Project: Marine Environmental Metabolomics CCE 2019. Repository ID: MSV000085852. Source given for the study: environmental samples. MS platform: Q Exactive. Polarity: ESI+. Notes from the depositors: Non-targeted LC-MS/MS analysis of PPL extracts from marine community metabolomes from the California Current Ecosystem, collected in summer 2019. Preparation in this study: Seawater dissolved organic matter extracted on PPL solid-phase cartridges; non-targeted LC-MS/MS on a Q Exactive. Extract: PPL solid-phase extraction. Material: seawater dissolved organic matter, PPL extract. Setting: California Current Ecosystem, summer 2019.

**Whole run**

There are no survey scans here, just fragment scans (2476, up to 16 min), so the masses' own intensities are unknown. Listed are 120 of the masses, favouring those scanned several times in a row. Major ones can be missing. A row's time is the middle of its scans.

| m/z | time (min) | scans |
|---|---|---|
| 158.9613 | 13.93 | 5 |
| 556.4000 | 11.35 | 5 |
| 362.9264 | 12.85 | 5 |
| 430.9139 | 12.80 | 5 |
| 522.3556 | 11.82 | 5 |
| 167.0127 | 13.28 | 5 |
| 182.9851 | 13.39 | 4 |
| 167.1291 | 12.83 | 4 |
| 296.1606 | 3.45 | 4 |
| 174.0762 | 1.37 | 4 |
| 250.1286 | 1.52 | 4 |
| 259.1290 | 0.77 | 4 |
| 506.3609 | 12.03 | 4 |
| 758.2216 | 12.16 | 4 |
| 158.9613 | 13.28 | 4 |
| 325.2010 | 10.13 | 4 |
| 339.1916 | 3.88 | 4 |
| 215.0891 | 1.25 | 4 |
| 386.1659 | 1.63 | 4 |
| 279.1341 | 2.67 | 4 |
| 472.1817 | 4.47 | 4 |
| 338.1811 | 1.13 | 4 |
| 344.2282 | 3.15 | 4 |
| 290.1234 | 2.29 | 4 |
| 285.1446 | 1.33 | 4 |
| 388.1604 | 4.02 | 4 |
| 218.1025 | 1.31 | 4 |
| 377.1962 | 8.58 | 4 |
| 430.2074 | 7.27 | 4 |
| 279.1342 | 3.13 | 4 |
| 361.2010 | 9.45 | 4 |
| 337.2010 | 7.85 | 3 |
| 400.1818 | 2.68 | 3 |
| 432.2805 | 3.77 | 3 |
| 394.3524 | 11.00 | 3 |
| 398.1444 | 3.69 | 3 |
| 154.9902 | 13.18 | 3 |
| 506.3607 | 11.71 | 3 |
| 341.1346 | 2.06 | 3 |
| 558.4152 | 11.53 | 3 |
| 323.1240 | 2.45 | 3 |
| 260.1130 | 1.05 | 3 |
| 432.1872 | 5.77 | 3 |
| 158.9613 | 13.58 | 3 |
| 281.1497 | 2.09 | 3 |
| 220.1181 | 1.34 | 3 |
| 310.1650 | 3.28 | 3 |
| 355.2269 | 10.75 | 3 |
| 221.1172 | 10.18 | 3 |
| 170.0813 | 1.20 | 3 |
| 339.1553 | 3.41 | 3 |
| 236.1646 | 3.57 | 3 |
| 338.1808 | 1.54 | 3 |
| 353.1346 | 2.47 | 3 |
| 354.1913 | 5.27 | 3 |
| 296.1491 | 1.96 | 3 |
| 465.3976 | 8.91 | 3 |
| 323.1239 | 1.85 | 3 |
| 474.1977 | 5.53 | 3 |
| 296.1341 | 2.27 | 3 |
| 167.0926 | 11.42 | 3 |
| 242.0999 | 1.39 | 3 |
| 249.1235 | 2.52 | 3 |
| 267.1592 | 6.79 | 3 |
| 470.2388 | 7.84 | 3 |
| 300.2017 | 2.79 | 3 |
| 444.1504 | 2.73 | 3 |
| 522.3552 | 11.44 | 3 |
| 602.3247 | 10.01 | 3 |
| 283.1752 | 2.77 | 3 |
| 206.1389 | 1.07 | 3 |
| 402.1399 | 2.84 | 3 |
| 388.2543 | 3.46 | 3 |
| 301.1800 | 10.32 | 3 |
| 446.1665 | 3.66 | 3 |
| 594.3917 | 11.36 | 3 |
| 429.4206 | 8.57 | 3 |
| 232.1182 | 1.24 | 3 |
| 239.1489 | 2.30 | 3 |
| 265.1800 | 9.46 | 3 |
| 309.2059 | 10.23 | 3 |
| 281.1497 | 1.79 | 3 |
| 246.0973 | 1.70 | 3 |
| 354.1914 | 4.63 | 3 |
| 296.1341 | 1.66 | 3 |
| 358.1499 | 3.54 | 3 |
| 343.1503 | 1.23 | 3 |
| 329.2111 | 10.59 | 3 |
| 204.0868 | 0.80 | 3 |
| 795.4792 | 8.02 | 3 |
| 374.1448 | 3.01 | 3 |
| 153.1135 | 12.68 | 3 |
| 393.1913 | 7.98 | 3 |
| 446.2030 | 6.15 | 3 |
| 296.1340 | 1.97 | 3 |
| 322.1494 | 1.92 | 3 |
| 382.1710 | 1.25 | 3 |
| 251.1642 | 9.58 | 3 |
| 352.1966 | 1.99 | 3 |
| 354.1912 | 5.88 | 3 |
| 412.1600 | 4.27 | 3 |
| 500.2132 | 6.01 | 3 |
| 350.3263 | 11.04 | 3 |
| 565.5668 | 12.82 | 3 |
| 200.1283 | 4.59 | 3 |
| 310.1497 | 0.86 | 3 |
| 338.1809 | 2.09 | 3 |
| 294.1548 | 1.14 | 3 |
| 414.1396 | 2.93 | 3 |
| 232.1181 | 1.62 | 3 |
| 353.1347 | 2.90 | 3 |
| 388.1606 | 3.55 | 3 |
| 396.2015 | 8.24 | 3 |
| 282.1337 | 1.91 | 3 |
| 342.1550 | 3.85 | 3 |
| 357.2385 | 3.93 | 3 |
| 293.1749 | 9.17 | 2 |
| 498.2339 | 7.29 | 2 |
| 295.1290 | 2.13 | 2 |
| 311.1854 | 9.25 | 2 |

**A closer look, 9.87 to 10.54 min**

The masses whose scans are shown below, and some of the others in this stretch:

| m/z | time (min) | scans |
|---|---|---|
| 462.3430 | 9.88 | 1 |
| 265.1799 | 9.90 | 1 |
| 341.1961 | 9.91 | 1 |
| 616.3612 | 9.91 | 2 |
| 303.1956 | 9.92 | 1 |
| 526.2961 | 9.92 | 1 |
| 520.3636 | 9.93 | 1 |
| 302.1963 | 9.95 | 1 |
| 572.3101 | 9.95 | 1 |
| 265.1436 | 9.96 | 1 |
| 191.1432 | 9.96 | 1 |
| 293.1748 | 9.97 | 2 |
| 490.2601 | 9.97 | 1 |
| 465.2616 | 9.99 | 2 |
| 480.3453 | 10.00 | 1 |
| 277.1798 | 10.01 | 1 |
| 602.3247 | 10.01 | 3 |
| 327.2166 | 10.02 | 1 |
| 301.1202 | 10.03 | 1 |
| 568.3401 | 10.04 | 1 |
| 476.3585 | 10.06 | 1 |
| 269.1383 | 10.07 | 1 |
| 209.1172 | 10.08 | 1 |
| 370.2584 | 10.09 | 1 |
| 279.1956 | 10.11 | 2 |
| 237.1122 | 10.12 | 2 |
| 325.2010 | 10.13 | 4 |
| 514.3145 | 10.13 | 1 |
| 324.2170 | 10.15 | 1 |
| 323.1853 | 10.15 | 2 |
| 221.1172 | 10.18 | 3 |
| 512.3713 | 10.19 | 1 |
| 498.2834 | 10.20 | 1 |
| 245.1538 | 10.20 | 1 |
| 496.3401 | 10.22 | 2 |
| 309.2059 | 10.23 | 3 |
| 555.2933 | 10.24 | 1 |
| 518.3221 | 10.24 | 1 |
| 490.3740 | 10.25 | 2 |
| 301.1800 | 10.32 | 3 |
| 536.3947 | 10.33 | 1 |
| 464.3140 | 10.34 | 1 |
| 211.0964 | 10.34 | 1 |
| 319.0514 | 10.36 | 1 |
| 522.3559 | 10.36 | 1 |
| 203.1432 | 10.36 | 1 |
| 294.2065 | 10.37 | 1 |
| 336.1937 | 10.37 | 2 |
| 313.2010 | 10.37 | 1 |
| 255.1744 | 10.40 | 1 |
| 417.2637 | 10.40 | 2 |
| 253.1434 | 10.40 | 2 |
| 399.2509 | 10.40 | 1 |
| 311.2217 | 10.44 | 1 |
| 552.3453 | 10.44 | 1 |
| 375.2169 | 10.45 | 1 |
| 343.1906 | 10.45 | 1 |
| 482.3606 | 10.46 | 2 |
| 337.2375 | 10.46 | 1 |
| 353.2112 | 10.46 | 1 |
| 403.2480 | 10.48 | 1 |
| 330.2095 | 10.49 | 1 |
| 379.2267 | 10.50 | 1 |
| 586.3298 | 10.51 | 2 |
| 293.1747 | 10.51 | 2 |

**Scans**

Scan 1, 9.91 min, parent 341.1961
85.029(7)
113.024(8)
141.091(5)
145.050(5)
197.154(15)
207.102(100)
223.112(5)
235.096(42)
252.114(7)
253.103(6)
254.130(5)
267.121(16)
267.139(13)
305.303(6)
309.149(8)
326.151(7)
Ion C18H29O6+, likely [M+H]+ of C18H28O6; structure open.
Peak assignments:
85.029 C4H5O2+
113.024 C5H5O3+
141.091 C8H13O2+
145.050 C6H9O4+ (loss of C12H20O2)
197.154 C12H21O2+ (loss of C6H8O4)
207.102 C12H15O3+ (loss of C6H14O3)
223.112 C16H15O+

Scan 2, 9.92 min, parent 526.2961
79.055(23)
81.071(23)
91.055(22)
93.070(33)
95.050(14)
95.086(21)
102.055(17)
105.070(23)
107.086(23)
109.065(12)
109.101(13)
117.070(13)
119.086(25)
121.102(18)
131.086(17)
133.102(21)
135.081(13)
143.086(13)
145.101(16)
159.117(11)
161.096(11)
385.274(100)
Low-mass fragments fit 159.117 C12H15+, 143.086 C11H11+, 135.081 C9H11O+, 133.102 C10H13+, 131.086 C10H11+, 121.102 C9H13+, 119.086 C9H11+, 117.070 C9H9+, 109.101 C8H13+, 109.065 C7H9O+, 107.086 C8H11+, 105.070 C8H9+, 102.055 C4H8NO2+, 95.086 C7H11+, 95.050 C6H7O+, 93.070 C7H9+, 91.055 C7H7+, 81.071 C6H9+, 79.055 C6H7+. Commonly read as 91.055 (benzyl or tropylium), though other structures fit. Ranked ion formulas (unconfirmed): C34H40NO4+ 0.43. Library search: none.

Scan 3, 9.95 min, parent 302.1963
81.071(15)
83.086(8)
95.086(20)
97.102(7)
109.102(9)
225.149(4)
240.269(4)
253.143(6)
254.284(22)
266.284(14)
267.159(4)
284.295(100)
Ion C15H28NO5+, likely [M+NH4]+ of C15H24O5; structure open. Much of the strong signal is not assigned to this ion.

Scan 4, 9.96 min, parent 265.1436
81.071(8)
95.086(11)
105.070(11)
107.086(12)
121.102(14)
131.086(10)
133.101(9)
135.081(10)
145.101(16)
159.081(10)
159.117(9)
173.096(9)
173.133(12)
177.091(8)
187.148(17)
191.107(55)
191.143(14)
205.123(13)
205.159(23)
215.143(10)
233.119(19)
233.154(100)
Level 3: related to the [M+H]+ ion of 3a-hydroxy-3,5a,9-trimethyl-2H,3H,3aH,4H,5H,5aH,6H,7H,8H,9bH-naphtho[1,2-b]furan-2-one, CC1=C2C3OC(=O)C(C)C3(O)CCC2(C)CCC1, with +O -H2 (+13.9793 Da). Likely C15H20O4, observed as [M+H]+. The scaffold is a hypothesis.
Peak assignments:
81.071 C6H9+ (loss of C9H12O4)
95.086 C7H11+ (loss of C8H10O4)
105.070 C8H9+ (loss of C7H12O4)
107.086 C8H11+ (loss of C7H10O4)
121.102 C9H13+ (loss of C6H8O4)
131.086 C10H11+ (loss of C5H10O4)
133.101 C10H13+ (loss of C5H8O4)
135.081 C9H11O+ (loss of C6H10O3)
159.081 C11H11O+ (loss of C4H10O3)
159.117 C12H15+ (loss of C3H6O4)
173.096 C12H13O+ (loss of C3H8O3)
177.091 C11H13O2+ (loss of C4H8O2)
187.148 C14H19+ (loss of CH2O4)
191.107 C12H15O2+ (loss of C3H6O2)
191.143 C13H19O+ (loss of C2H2O3)

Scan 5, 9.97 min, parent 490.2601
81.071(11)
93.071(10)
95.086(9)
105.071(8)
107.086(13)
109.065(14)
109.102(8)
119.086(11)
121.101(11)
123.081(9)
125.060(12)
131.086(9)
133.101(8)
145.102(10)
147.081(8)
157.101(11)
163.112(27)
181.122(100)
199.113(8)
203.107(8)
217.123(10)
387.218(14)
Low-mass fragments fit 163.112 C11H15O+, 157.101 C12H13+, 133.101 C10H13+, 131.086 C10H11+, 125.060 C7H9O2+, 123.081 C8H11O+, 121.101 C9H13+, 119.086 C9H11+, 109.102 C8H13+, 109.065 C7H9O+, 107.086 C8H11+, 105.071 C8H9+, 95.086 C7H11+, 93.071 C7H9+, 81.071 C6H9+. Ranked ion formulas (unconfirmed): C30H36NO5+ 0.21. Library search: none.

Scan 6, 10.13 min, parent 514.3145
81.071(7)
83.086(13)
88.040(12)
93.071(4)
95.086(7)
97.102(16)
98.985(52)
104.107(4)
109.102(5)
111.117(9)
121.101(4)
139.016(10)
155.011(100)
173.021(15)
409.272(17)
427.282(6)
Ion C23H49NO9P+, likely [M+H]+ of C23H48NO9P; structure open.
Peak assignments:
81.071 C6H9+
83.086 C6H11+
88.040 C3H6NO2+
93.071 C7H9+
95.086 C7H11+
97.102 C7H13+
98.985 H4O4P+
104.107 C5H14NO+
109.102 C8H13+
111.117 C8H15+
121.101 C9H13+
139.016 C3H8O4P+
155.011 C3H8O5P+
173.021 C3H10O6P+
409.272 C20H42O6P+ (loss of C3H7NO3)
427.282 C20H44O7P+ (loss of C3H5NO2)

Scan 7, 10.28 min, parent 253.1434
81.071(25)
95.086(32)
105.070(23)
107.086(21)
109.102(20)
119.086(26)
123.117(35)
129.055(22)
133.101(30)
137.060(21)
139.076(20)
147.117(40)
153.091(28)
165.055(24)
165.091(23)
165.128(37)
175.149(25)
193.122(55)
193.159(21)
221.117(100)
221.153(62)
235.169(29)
Composition C14H21O4+; not identified further.
Peak assignments:
81.071 C6H9+ (loss of C8H12O4)
95.086 C7H11+ (loss of C7H10O4)
105.070 C8H9+ (loss of C6H12O4)
107.086 C8H11+ (loss of C6H10O4)
109.102 C8H13+ (loss of C6H8O4)
119.086 C9H11+ (loss of C5H10O4)
123.117 C9H15+ (loss of C5H6O4)
129.055 C6H9O3+ (loss of C8H12O)
133.101 C10H13+ (loss of C4H8O4)
137.060 C8H9O2+ (loss of C6H12O2)
139.076 C8H11O2+ (loss of C6H10O2)
147.117 C11H15+ (loss of C3H6O4)
153.091 C9H13O2+ (loss of C5H8O2)
165.055 C9H9O3+ (loss of C5H12O)
165.091 C10H13O2+ (loss of C4H8O2)
165.128 C11H17O+ (loss of C3H4O3)
175.149 C13H19+ (loss of CH2O4)
193.122 C12H17O2+ (loss of C2H4O2)
221.117 C13H17O3+ (loss of CH4O)

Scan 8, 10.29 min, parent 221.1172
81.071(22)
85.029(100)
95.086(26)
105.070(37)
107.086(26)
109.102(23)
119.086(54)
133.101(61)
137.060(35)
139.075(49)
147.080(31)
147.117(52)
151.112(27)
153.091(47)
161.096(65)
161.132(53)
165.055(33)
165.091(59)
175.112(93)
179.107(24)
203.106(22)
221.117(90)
Composition C13H17O3+; not identified further.
Peak assignments:
81.071 C6H9+ (loss of C7H8O3)
85.029 C4H5O2+ (loss of C9H12O)
95.086 C7H11+ (loss of C6H6O3)
105.070 C8H9+ (loss of C5H8O3)
107.086 C8H11+ (loss of C5H6O3)
109.102 C8H13+ (loss of C5H4O3)
119.086 C9H11+ (loss of C4H6O3)
133.101 C10H13+ (loss of C3H4O3)
137.060 C8H9O2+ (loss of C5H8O)
139.075 C8H11O2+ (loss of C5H6O)
147.080 C10H11O+ (loss of C3H6O2)
147.117 C11H15+ (loss of C2H2O3)
151.112 C10H15O+ (loss of C3H2O2)
153.091 C9H13O2+ (loss of C4H4O)
161.096 C11H13O+ (loss of C2H4O2)
165.055 C9H9O3+ (loss of C4H8)
165.091 C10H13O2+ (loss of C3H4O)
175.112 C12H15O+ (loss of CH2O2)
179.107 C11H15O2+ (loss of C2H2O)
221.117 precursor

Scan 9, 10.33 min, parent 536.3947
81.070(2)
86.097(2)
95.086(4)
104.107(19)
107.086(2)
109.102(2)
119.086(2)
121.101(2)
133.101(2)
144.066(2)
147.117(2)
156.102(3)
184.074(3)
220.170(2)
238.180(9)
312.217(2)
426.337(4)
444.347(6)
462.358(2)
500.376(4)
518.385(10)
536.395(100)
Ion formula probably C31H54NO6+.
Peak assignments:
81.070 C6H9+
86.097 C5H12N+
95.086 C7H11+
104.107 C5H14NO+
107.086 C8H11+
109.102 C8H13+
119.086 C9H11+
121.101 C9H13+
133.101 C10H13+
144.066 C6H10NO3+
147.117 C11H15+
156.102 C8H14NO2+
220.170 C14H22NO+
238.180 C14H24NO2+
312.217 C17H30NO4+
426.337 C28H44NO2+
444.347 C28H46NO3+ (loss of C3H8O3)
462.358 C28H48NO4+ (loss of C3H6O2)
500.376 C31H50NO4+ (loss of 2 H2O)
518.385 C31H52NO5+ (loss of H2O)
536.395 precursor

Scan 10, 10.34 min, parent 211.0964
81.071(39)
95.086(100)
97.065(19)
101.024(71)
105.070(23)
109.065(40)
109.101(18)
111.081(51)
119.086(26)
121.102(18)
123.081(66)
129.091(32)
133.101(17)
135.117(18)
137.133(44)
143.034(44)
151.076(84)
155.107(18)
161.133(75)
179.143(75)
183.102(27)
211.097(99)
Composition C11H15O4+; not identified further.
Peak assignments:
81.071 C6H9+ (loss of C5H6O4)
95.086 C7H11+ (loss of C4H4O4)
97.065 C6H9O+ (loss of C5H6O3)
101.024 C4H5O3+ (loss of C7H10O)
105.070 C8H9+ (loss of C3H6O4)
109.065 C7H9O+ (loss of C4H6O3)
109.101 C8H13+ (loss of C3H2O4)
111.081 C7H11O+ (loss of C4H4O3)
119.086 C9H11+ (loss of C2H4O4)
121.102 C9H13+ (loss of C2H2O4)
123.081 C8H11O+ (loss of C3H4O3)
129.091 C7H13O2+ (loss of C4H2O2)
133.101 C10H13+ (loss of CH2O4)
143.034 C6H7O4+ (loss of C5H8)
151.076 C9H11O2+ (loss of C2H4O2)
155.107 C9H15O2+ (loss of C2O2)
183.102 C10H15O3+ (loss of CO)
211.097 precursor

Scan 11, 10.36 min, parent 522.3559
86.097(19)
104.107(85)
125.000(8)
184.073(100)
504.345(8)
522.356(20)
Fragments are those of a lysophosphatidylcholine. Mass fits LPC 18:1, C26H52NO7P, as [M+H]+.
Peak assignments:
86.097 C5H12N+
104.107 C5H14NO+
125.000 C2H6O4P+
184.073 C5H15NO4P+
504.345 C26H51NO6P+ (loss of H2O)
522.356 precursor

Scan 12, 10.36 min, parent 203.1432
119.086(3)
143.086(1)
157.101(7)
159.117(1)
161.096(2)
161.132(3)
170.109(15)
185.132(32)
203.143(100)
Composition C14H19O+; not identified further.
Peak assignments:
119.086 C9H11+ (loss of C5H8O)
143.086 C11H11+ (loss of C3H8O)
157.101 C12H13+ (loss of C2H6O)
159.117 C12H15+ (loss of C2H4O)
161.096 C11H13O+ (loss of C3H6)
161.132 C12H17+ (loss of C2H2O)
170.109 C13H14+•
185.132 C14H17+ (loss of H2O)
203.143 precursor

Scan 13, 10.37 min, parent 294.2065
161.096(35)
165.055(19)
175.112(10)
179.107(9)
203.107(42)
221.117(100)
Composition C17H28NO3+; not identified further.
Peak assignments:
161.096 C11H13O+ (loss of C6H15NO2)
165.055 C9H9O3+ (loss of C8H19N)
175.112 C12H15O+ (loss of C5H13NO2)
179.107 C11H15O2+ (loss of C6H13NO)
221.117 C13H17O3+ (loss of C4H11N)

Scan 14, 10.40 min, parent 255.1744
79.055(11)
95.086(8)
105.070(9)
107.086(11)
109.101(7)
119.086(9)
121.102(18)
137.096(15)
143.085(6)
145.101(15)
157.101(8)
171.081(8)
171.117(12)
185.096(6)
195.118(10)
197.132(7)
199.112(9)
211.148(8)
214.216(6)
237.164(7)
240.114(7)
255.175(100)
Composition C18H23O+; not identified further.
Peak assignments:
79.055 C6H7+ (loss of C12H16O)
95.086 C7H11+ (loss of C11H12O)
105.070 C8H9+ (loss of C10H14O)
107.086 C8H11+ (loss of C10H12O)
109.101 C8H13+ (loss of C10H10O)
119.086 C9H11+ (loss of C9H12O)
121.102 C9H13+ (loss of C9H10O)
137.096 C9H13O+ (loss of C9H10)
143.085 C11H11+ (loss of C7H12O)
157.101 C12H13+ (loss of C6H10O)
171.081 C12H11O+ (loss of C6H12)
171.117 C13H15+ (loss of C5H8O)
185.096 C13H13O+ (loss of C5H10)
195.118 C15H15+ (loss of C3H8O)
197.132 C15H17+ (loss of C3H6O)
199.112 C14H15O+ (loss of C4H8)
211.148 C16H19+ (loss of C2H4O)
237.164 C18H21+ (loss of H2O)
255.175 precursor

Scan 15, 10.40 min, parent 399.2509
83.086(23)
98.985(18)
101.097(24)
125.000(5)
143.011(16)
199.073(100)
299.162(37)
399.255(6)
Putatively Tri(butoxyethyl)phosphate (C18H39O7P, [M+H]+): CCCCOCCOP(=O)(OCCOCCCC)OCCOCCCC. Class: Organic acids and derivatives / Organic phosphoric acids and derivatives.
Peak assignments:
83.086 C6H11+
98.985 H4O4P+
101.097 C6H13O+
125.000 C2H6O4P+
143.011 C2H8O5P+
199.073 C6H16O5P+
299.162 C12H28O6P+ (loss of C6H12O)
399.255 precursor

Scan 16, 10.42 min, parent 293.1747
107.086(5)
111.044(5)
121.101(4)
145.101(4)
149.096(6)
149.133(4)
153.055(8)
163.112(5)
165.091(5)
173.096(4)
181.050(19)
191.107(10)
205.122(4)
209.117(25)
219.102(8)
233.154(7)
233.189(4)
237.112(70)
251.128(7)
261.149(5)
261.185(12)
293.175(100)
Ion C17H25O4+, likely [M+H]+ of C17H24O4; structure open.
Peak assignments:
107.086 C8H11+ (loss of C9H14O4)
111.044 C6H7O2+ (loss of C11H18O2)
121.101 C9H13+ (loss of C8H12O4)
149.096 C10H13O+ (loss of C7H12O3)
149.133 C11H17+ (loss of C6H8O4)
153.055 C8H9O3+ (loss of C9H16O)
163.112 C11H15O+ (loss of C6H10O3)
165.091 C10H13O2+ (loss of C7H12O2)
173.096 C12H13O+ (loss of C5H12O3)
181.050 C9H9O4+ (loss of C8H16)
191.107 C12H15O2+ (loss of C5H10O2)
205.122 C13H17O2+ (loss of C4H8O2)
209.117 C12H17O3+ (loss of C5H8O)
219.102 C13H15O3+ (loss of C4H10O)
233.154 C15H21O2+ (loss of C2H4O2)
237.112 C13H17O4+ (loss of C4H8)
251.128 C14H19O4+ (loss of C3H6)
261.149 C16H21O3+ (loss of CH4O)
293.175 precursor

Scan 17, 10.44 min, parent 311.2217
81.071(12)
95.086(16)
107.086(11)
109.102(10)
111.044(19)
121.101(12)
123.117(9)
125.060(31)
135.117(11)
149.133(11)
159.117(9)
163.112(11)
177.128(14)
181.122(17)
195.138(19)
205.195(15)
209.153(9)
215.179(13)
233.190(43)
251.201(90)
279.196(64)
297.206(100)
Composition C18H31O4+; not identified further.
Peak assignments:
81.071 C6H9+
95.086 C7H11+
107.086 C8H11+
109.102 C8H13+
111.044 C6H7O2+
121.101 C9H13+ (loss of C9H18O4)
123.117 C9H15+ (loss of C9H16O4)
125.060 C7H9O2+ (loss of C11H22O2)
135.117 C10H15+ (loss of C8H16O4)
149.133 C11H17+ (loss of C7H14O4)
159.117 C12H15+
163.112 C11H15O+ (loss of C7H16O3)
177.128 C12H17O+ (loss of C6H14O3)
181.122 C11H17O2+ (loss of C7H14O2)
195.138 C12H19O2+ (loss of C6H12O2)
205.195 C15H25+ (loss of C3H6O4)
209.153 C13H21O2+ (loss of C5H10O2)
215.179 C16H23+
233.190 C16H25O+ (loss of C2H6O3)
251.201 C16H27O2+ (loss of C2H4O2)
279.196 C17H27O3+ (loss of CH4O)
297.206 C17H29O4+ (loss of CH2)

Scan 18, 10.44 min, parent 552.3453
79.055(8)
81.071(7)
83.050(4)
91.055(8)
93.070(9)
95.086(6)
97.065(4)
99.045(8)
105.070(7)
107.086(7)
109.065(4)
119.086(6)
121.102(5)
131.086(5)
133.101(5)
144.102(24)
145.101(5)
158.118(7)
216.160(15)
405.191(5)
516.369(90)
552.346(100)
Mass differences fit HCl to 516.369. Low-mass fragments fit 158.118 C8H16NO2+, 144.102 C7H14NO2+, 133.101 C10H13+, 131.086 C10H11+, 121.102 C9H13+, 119.086 C9H11+, 107.086 C8H11+, 105.070 C8H9+, 99.045 C5H7O2+, 95.086 C7H11+, 93.070 C7H9+, 91.055 C7H7+, 81.071 C6H9+, 79.055 C6H7+. No confident formula. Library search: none.

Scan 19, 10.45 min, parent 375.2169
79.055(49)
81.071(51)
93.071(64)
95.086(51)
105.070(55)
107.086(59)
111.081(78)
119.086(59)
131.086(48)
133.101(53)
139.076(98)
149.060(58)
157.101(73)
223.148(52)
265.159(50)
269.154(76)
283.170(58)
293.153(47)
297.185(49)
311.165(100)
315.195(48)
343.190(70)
Composition C22H31O5+; not identified further.
Peak assignments:
79.055 C6H7+
81.071 C6H9+
93.071 C7H9+
95.086 C7H11+
105.070 C8H9+
107.086 C8H11+
111.081 C7H11O+
119.086 C9H11+
131.086 C10H11+
133.101 C10H13+
139.076 C8H11O2+
149.060 C9H9O2+
157.101 C12H13+
223.148 C17H19+ (loss of C5H12O5)
265.159 C19H21O+
269.154 C18H21O2+ (loss of C4H10O3)
283.170 C19H23O2+ (loss of C3H8O3)
297.185 C20H25O2+ (loss of C2H6O3)
311.165 C20H23O3+

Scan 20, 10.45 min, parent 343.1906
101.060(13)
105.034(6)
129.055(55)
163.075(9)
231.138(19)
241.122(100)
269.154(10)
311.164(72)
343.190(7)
Composition C21H27O4+; not identified further.
Peak assignments:
101.060 C5H9O2+
105.034 C7H5O+
129.055 C6H9O3+
163.075 C10H11O2+ (loss of C11H16O2)
231.138 C15H19O2+ (loss of C6H8O2)
241.122 C16H17O2+ (loss of C5H10O2)
269.154 C18H21O2+ (loss of C3H6O2)
311.164 C20H23O3+ (loss of CH4O)
343.190 precursor

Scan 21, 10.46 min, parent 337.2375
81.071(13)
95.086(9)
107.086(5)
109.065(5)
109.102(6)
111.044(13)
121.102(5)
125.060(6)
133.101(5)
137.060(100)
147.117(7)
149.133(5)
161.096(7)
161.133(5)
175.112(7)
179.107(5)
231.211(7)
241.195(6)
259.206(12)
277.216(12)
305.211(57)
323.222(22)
Composition C20H33O4+; not identified further.
Peak assignments:
81.071 C6H9+
95.086 C7H11+
107.086 C8H11+
109.065 C7H9O+
109.102 C8H13+
111.044 C6H7O2+
121.102 C9H13+
125.060 C7H9O2+
133.101 C10H13+
137.060 C8H9O2+
147.117 C11H15+ (loss of C9H18O4)
149.133 C11H17+ (loss of C9H16O4)
161.096 C11H13O+ (loss of C9H20O3)
161.133 C12H17+ (loss of C8H16O4)
175.112 C12H15O+ (loss of C8H18O3)
179.107 C11H15O2+ (loss of C9H18O2)
231.211 C17H27+ (loss of C3H6O4)
241.195 C18H25+
259.206 C18H27O+ (loss of C2H6O3)
277.216 C18H29O2+ (loss of C2H4O2)
305.211 C19H29O3+ (loss of CH4O)
323.222 C19H31O4+ (loss of CH2)

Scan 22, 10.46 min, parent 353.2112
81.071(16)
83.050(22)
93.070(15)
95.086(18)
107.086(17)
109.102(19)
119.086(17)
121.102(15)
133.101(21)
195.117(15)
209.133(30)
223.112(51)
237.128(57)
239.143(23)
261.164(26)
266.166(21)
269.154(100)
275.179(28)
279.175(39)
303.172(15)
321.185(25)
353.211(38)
Composition C23H29O3+; not identified further.
Peak assignments:
81.071 C6H9+
83.050 C5H7O+
93.070 C7H9+
95.086 C7H11+
107.086 C8H11+
109.102 C8H13+
119.086 C9H11+
121.102 C9H13+
133.101 C10H13+
195.117 C15H15+ (loss of C8H14O3)
209.133 C16H17+ (loss of C7H12O3)
223.112 C16H15O+ (loss of C7H14O2)
237.128 C17H17O+ (loss of C6H12O2)
239.143 C17H19O+ (loss of C6H10O2)
261.164 C20H21+ (loss of C3H8O3)
266.166 C19H22O+•
269.154 C18H21O2+ (loss of C5H8O)
275.179 C21H23+ (loss of C2H6O3)
279.175 C20H23O+ (loss of C3H6O2)
321.185 C22H25O2+ (loss of CH4O)
353.211 precursor

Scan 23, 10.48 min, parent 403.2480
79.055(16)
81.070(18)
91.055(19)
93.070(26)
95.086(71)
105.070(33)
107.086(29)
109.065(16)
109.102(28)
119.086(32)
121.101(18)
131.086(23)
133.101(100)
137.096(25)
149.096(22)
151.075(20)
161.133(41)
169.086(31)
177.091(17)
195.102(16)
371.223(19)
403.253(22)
Composition C24H35O5+; not identified further.
Peak assignments:
79.055 C6H7+
81.070 C6H9+
91.055 C7H7+
93.070 C7H9+
95.086 C7H11+
105.070 C8H9+
107.086 C8H11+
109.065 C7H9O+
109.102 C8H13+
119.086 C9H11+
121.101 C9H13+
131.086 C10H11+
133.101 C10H13+
137.096 C9H13O+
149.096 C10H13O+
151.075 C9H11O2+
161.133 C12H17+
169.086 C9H13O3+
177.091 C11H13O2+
195.102 C11H15O3+
371.223 C23H31O4+ (loss of CH4O)
403.253 precursor

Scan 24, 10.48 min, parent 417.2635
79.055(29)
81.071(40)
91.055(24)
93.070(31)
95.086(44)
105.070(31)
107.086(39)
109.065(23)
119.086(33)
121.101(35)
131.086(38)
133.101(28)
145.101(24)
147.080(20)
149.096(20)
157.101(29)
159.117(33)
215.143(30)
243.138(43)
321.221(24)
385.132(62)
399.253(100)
Composition C25H37O5+; not identified further.
Peak assignments:
79.055 C6H7+
81.071 C6H9+
91.055 C7H7+
93.070 C7H9+
95.086 C7H11+
105.070 C8H9+
107.086 C8H11+
109.065 C7H9O+
119.086 C9H11+
121.101 C9H13+
131.086 C10H11+
133.101 C10H13+
147.080 C10H11O+
149.096 C10H13O+
157.101 C12H13+
159.117 C12H15+
215.143 C15H19O+
243.138 C16H19O2+ (loss of C9H18O3)
321.221 C23H29O+
399.253 C25H35O4+ (loss of H2O)

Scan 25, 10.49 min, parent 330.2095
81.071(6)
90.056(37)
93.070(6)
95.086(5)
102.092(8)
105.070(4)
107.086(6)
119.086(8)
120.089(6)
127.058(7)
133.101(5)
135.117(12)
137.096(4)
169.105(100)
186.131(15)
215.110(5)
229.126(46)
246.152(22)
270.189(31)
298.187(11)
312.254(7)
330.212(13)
Ion C17H32NO3S+, likely [M+H]+ of C17H31NO3S; structure open.
Peak assignments:
81.071 C6H9+
90.056 C3H8NO2+
93.070 C7H9+
95.086 C7H11+
102.092 C5H12NO+
105.070 C8H9+
107.086 C8H11+
119.086 C9H11+
127.058 C7H11S+
133.101 C10H13+
135.117 C10H15+ (loss of C7H17NO3S)
137.096 C9H13O+ (loss of C8H19NO2S)
169.105 C10H17S+ (loss of C7H15NO3)
186.131 C10H20NS+ (loss of C7H12O3)
215.110 C11H19O2S+ (loss of C6H13NO)
229.126 C12H21O2S+ (loss of C5H11NO)
246.152 C12H24NO2S+ (loss of C5H8O)
270.189 C15H28NOS+ (loss of C2H4O2)
330.212 precursor

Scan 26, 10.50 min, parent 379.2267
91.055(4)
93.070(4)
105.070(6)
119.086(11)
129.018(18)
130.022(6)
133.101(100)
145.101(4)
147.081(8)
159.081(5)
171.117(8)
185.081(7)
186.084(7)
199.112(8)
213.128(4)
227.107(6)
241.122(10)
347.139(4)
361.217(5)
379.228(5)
Ion formula probably C25H31O3+.
Peak assignments:
91.055 C7H7+
93.070 C7H9+
105.070 C8H9+
119.086 C9H11+
133.101 C10H13+
147.081 C10H11O+
159.081 C11H11O+
171.117 C13H15+
199.112 C14H15O+ (loss of C11H16O2)
213.128 C15H17O+ (loss of C10H14O2)
227.107 C15H15O2+ (loss of C10H16O)
241.122 C16H17O2+ (loss of C9H14O)
361.217 C25H29O2+ (loss of H2O)
379.228 precursor

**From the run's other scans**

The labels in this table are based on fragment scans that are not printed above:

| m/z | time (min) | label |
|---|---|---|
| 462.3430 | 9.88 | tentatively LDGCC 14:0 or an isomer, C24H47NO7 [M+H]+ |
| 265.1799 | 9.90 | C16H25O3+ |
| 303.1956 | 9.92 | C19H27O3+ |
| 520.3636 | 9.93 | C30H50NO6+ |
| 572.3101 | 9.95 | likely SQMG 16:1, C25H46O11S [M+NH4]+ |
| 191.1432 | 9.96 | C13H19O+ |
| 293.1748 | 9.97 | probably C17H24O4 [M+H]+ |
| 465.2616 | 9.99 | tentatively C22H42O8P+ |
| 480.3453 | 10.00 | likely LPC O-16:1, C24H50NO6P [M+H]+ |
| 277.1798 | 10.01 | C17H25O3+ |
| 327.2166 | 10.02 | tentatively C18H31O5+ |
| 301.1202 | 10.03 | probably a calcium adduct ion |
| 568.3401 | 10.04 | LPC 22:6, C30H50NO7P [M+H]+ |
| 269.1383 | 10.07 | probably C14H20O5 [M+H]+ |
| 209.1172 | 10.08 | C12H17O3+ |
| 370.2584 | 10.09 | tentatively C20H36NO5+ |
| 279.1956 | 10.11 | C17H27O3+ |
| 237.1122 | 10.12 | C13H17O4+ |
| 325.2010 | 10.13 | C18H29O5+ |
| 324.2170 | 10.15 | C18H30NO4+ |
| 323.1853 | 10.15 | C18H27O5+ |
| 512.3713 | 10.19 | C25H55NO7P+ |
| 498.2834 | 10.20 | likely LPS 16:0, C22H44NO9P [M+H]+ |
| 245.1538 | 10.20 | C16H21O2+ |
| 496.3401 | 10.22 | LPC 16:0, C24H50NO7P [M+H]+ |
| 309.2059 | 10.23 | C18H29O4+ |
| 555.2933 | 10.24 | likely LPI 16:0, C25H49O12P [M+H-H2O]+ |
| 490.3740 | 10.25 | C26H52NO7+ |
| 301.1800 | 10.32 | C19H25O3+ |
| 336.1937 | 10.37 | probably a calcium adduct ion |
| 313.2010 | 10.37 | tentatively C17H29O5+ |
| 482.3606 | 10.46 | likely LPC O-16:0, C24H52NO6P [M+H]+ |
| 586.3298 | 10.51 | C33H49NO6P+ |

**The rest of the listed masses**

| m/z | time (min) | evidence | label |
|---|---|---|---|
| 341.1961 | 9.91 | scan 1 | probably C18H28O6 [M+H]+ |
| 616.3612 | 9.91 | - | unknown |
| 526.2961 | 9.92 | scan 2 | unknown |
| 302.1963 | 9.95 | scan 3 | probably C15H24O5 [M+NH4]+ (the spectrum may be mixed) |
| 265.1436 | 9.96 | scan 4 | probably C15H20O4 [M+H]+ |
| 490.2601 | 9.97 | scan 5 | unknown |
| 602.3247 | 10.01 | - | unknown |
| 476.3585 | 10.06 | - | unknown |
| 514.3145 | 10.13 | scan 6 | probably C23H48NO9P [M+H]+ |
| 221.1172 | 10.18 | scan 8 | C13H17O3+ |
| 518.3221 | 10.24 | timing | probably [M+Na]+ of the molecule that gives 496.3401 (LPC 16:0) |
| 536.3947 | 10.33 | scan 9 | tentatively C31H54NO6+ |
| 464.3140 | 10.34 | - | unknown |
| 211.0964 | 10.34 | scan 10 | C11H15O4+ |
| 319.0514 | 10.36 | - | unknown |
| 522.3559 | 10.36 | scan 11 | LPC 18:1, C26H52NO7P [M+H]+ |
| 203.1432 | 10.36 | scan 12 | C14H19O+ |
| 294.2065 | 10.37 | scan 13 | C17H28NO3+ |
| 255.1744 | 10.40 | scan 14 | C18H23O+ |
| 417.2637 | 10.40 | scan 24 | C25H37O5+ |
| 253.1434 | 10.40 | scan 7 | C14H21O4+ |
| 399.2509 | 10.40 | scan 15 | putatively Tri(butoxyethyl)phosphate, C18H39O7P [M+H]+, usually a lab contaminant |
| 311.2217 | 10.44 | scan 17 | C18H31O4+ |
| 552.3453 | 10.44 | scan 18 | unknown |
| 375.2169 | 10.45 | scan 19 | C22H31O5+ |
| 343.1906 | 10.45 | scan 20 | C21H27O4+ |
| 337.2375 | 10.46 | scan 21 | C20H33O4+ |
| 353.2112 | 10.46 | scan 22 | C23H29O3+ |
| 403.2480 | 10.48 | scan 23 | C24H35O5+ |
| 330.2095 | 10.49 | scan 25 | probably C17H31NO3S [M+H]+ |
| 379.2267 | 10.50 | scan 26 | tentatively C25H31O3+ |
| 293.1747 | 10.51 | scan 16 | probably C17H24O4 [M+H]+ |

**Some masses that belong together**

- At 10.22 min, 2 masses probably come from one molecule, LPC 16:0 (C24H50NO7P): 496.3401 [M+H]+ and 518.3221 [M+Na]+.